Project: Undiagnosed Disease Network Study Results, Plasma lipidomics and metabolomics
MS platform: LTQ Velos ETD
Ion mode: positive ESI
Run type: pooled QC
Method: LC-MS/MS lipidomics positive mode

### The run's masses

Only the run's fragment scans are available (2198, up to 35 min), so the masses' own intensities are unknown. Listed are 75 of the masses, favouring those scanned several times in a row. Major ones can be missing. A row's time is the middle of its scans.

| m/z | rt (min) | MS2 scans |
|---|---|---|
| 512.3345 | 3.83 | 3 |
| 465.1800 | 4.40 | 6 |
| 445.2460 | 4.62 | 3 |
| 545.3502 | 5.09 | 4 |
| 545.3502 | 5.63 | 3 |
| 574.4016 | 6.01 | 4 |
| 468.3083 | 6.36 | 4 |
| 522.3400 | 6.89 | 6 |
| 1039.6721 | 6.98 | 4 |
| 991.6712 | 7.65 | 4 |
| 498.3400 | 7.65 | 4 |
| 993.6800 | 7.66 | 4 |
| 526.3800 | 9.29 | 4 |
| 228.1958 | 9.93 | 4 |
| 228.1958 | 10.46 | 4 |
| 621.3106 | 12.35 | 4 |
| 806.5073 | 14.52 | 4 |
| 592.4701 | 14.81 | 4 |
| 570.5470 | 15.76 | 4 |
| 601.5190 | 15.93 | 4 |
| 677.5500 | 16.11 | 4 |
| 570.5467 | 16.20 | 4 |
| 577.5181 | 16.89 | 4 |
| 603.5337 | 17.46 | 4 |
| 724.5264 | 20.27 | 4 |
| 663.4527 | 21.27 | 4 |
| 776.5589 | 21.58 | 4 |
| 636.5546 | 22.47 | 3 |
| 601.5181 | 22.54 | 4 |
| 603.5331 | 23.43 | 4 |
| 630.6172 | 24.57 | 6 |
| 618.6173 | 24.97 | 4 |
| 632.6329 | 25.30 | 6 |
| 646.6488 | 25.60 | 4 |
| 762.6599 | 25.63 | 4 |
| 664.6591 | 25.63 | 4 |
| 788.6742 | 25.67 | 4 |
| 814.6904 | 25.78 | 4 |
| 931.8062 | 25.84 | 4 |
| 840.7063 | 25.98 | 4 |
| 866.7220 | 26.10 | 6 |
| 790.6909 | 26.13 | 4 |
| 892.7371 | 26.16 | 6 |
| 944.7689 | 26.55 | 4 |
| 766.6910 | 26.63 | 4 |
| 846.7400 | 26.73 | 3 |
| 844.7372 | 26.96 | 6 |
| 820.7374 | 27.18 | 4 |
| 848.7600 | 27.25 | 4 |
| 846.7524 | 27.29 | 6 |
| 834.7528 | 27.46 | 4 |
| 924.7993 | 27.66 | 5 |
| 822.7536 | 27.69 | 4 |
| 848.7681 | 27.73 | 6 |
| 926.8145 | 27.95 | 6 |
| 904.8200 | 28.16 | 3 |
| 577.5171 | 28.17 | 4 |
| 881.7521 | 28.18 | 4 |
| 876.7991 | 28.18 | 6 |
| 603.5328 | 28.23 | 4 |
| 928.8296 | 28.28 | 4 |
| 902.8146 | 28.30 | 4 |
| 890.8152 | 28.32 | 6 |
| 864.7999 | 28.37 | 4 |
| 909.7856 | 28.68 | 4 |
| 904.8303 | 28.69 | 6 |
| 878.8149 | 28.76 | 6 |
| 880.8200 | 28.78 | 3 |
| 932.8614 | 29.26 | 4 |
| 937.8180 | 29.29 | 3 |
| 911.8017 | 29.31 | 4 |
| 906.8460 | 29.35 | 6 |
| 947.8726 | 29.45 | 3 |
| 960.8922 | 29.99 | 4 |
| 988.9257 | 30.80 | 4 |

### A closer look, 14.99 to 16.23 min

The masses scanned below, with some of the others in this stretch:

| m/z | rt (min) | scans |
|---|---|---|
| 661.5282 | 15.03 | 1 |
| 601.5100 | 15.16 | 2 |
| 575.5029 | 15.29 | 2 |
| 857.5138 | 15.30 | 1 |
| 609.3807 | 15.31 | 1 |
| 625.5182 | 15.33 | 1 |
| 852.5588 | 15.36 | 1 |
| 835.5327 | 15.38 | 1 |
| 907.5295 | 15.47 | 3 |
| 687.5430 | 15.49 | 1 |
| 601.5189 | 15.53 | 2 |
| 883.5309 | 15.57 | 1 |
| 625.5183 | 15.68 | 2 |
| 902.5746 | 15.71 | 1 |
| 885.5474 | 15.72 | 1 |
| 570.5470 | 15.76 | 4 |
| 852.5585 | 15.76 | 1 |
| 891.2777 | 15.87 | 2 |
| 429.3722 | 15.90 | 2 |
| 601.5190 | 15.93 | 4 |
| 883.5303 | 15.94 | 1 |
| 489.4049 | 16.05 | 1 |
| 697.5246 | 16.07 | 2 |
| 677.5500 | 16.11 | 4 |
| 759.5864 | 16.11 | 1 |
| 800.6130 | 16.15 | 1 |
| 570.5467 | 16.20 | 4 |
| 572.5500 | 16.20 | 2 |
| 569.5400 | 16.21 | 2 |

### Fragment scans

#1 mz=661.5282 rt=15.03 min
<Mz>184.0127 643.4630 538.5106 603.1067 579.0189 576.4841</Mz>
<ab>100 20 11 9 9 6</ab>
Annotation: Likely the lipid SM 31:1;O2 (C36H73N2O6P, [M+H]+). A better scan would help confirm this. Confidence 0.71.

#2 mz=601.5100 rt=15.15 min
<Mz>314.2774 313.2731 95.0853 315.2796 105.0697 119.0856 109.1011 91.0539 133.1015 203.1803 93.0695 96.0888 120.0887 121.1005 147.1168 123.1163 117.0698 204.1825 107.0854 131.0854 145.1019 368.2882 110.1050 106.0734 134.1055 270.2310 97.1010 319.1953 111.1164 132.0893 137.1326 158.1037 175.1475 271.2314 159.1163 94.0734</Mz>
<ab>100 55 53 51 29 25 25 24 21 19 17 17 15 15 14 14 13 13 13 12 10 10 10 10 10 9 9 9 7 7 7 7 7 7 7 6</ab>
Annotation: Fragments with one fitting formula: 159.1163 C12H15+, 147.1168 C11H15+, 145.1019 C11H13+, 137.1326 C10H17+, 133.1015 C10H13+, 131.0854 C10H11+, 123.1163 C9H15+, 121.1005 C9H13+, 119.0856 C9H11+, 117.0698 C9H9+, 111.1164 C8H15+, 109.1011 C8H13+, 107.0854 C8H11+, 105.0697 C8H9+, 97.1010 C7H13+, 95.0853 C7H11+, 93.0695 C7H9+, 91.0539 C7H7+. Often a marker: 91.0539 (benzyl or tropylium); isomers are possible.

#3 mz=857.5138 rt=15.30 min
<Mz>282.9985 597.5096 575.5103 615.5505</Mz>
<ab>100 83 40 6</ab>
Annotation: Ion C43H79NaO13P+, likely [M+Na]+ of C43H79O13P; structure open. Confidence 0.79. Class: Glycerophospholipids. A better scan would help confirm this.
Assigned peaks: 282.9985 = C9H9NaO7P+; 597.5096 = C36H69O6+; 615.5505 = C37H76O4P+

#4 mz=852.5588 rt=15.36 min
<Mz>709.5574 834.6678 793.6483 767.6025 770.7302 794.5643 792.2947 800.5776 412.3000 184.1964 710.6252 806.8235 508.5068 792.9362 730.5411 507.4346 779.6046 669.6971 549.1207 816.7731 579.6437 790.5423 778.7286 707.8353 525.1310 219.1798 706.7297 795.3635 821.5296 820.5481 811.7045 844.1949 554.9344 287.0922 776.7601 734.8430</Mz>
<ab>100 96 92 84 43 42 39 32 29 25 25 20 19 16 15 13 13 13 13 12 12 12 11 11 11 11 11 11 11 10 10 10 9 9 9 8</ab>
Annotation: Appears at about the same time as scan 3, and the two masses fit one molecule, C43H79O13P, as [M+Na]+ there and [M+NH4]+ here. That would make the ion C43H83NO13P+.

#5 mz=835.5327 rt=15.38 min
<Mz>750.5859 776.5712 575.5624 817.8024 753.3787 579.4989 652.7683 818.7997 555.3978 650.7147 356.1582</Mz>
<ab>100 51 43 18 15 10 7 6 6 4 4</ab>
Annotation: Elutes with scan 3, and together they fit one molecule, C43H79O13P, as [M+Na]+ there and [M+H]+ here. The ion is then C43H80O13P+.

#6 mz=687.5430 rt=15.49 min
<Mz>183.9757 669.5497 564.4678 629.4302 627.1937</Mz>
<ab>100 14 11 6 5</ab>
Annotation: Ranked ion formulas (unconfirmed): C38H76N2O6P+ 0.28.

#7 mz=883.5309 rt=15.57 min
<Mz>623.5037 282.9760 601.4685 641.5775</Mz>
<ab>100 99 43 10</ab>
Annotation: Ion C47H80O13P+, likely [M+H]+ of C47H79O13P; structure open. Confidence 0.81.
Assigned peaks: 601.4685 = C34H65O8+

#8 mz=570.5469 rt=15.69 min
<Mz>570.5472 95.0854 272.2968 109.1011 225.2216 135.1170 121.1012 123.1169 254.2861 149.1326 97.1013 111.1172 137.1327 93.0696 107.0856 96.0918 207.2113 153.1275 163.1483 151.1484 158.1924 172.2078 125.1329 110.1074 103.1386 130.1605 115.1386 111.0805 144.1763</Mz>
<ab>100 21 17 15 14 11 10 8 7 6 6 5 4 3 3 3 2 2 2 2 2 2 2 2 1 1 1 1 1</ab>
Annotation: Fragments with one fitting formula: 163.1483 C12H19+, 153.1275 C10H17O+, 151.1484 C11H19+, 149.1326 C11H17+, 137.1327 C10H17+, 135.1170 C10H15+, 125.1329 C9H17+, 123.1169 C9H15+, 121.1012 C9H13+, 111.1172 C8H15+, 109.1011 C8H13+, 107.0856 C8H11+, 97.1013 C7H13+, 95.0854 C7H11+, 93.0696 C7H9+.

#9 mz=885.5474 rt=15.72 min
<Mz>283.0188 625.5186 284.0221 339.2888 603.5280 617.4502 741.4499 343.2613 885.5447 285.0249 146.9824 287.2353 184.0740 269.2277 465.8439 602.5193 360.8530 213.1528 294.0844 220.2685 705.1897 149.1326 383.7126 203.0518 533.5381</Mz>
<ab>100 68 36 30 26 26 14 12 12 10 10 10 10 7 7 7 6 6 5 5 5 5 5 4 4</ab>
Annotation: Ion formula probably C47H82O13P+. Another ion of the same compound would help confirm this.

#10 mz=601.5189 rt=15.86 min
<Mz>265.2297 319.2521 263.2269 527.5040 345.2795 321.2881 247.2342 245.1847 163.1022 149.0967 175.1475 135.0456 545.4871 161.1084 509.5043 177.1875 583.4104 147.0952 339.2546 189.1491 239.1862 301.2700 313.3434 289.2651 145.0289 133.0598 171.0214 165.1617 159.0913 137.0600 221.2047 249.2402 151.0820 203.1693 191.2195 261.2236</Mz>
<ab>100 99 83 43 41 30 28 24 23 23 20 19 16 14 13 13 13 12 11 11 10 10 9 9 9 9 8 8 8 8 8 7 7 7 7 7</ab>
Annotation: Ion formula probably C39H69O4+. A better scan would help confirm this.

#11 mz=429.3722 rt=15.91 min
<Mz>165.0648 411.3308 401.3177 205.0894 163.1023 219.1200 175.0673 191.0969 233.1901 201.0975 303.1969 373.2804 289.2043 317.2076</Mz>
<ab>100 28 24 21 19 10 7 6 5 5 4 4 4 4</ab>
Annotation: The ion is C29H49O2+. A better scan would help confirm this. Much of the strong signal is not assigned to this ion.

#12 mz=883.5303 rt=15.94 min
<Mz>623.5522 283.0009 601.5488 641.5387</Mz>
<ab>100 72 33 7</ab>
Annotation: Ion C45H81NaO13P+, likely [M+Na]+ of C45H81O13P; structure open. Confidence 0.89. Class: Glycerophospholipids. A better scan would help confirm this.

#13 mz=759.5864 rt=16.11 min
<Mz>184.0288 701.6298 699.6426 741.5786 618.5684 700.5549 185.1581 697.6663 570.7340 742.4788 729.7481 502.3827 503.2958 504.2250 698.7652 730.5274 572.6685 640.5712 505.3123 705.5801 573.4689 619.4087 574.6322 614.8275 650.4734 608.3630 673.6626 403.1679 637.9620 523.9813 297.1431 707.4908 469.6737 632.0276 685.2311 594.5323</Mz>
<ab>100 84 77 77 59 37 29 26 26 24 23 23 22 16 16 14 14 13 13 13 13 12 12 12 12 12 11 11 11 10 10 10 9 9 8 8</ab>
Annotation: Losses from the precursor: H2O to 741.5786, C2H8NO4P to 618.5684.

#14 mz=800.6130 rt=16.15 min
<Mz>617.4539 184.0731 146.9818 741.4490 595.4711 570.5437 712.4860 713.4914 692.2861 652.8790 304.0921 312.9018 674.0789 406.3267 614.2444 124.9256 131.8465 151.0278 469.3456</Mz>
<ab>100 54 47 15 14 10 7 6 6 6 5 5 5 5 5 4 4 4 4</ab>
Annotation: Ion C45H87NO8P+, likely [M+H]+ of C45H86NO8P; structure open. A better scan would help confirm this. Confidence 0.82.
Assigned peaks: 184.0731 = C5H15NO4P+; 469.3456 = C27H50O4P+; 570.5437 = C35H72NO4+; 595.4711 = C32H68O7P+; 617.4539 = C34H66O7P+

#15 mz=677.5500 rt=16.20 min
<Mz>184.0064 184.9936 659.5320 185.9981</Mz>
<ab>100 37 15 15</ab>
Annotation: Ion formula probably C37H76N2O6P+. What was isolated is the M+2 isotope of that ion.

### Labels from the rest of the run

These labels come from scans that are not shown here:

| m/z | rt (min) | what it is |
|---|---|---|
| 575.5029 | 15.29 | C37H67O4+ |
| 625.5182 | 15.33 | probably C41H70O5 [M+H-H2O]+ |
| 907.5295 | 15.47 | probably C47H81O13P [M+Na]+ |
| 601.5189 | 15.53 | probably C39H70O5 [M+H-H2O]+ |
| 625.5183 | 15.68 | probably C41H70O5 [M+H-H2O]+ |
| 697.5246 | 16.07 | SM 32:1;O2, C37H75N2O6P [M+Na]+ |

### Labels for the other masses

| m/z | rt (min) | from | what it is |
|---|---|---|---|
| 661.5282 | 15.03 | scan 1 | likely SM 31:1;O2, C36H73N2O6P [M+H]+ |
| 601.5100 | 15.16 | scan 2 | unlabelled |
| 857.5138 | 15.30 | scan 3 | probably C43H79O13P [M+Na]+ |
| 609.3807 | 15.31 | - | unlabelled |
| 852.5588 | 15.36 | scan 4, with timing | probably [M+NH4]+ of the molecule that gives 857.5138 (C43H79O13P) |
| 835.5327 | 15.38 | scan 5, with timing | probably [M+H]+ of the molecule that gives 857.5138 (C43H79O13P) |
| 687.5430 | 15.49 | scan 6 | unlabelled |
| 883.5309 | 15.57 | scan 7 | probably C47H79O13P [M+H]+ |
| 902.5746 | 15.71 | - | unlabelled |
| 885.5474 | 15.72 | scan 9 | tentatively C47H82O13P+ |
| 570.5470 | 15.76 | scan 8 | unlabelled |
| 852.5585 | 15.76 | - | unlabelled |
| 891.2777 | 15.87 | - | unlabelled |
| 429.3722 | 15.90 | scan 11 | probably C29H49O2+ (the spectrum may be mixed) |
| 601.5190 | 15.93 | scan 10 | tentatively C39H69O4+ |
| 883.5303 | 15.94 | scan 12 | probably C45H81O13P [M+Na]+ |
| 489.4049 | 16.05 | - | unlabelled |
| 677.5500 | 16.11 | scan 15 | perhaps an isotope peak of C37H76N2O6P+ |
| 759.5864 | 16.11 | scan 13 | unlabelled |
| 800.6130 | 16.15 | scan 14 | probably C45H86NO8P [M+H]+ |
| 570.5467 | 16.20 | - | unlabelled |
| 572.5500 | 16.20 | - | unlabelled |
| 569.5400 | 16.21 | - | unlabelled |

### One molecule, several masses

- At 15.30 min, 3 masses probably come from one molecule, C43H79O13P: 857.5138 [M+Na]+, 835.5327 [M+H]+ and 852.5588 [M+NH4]+.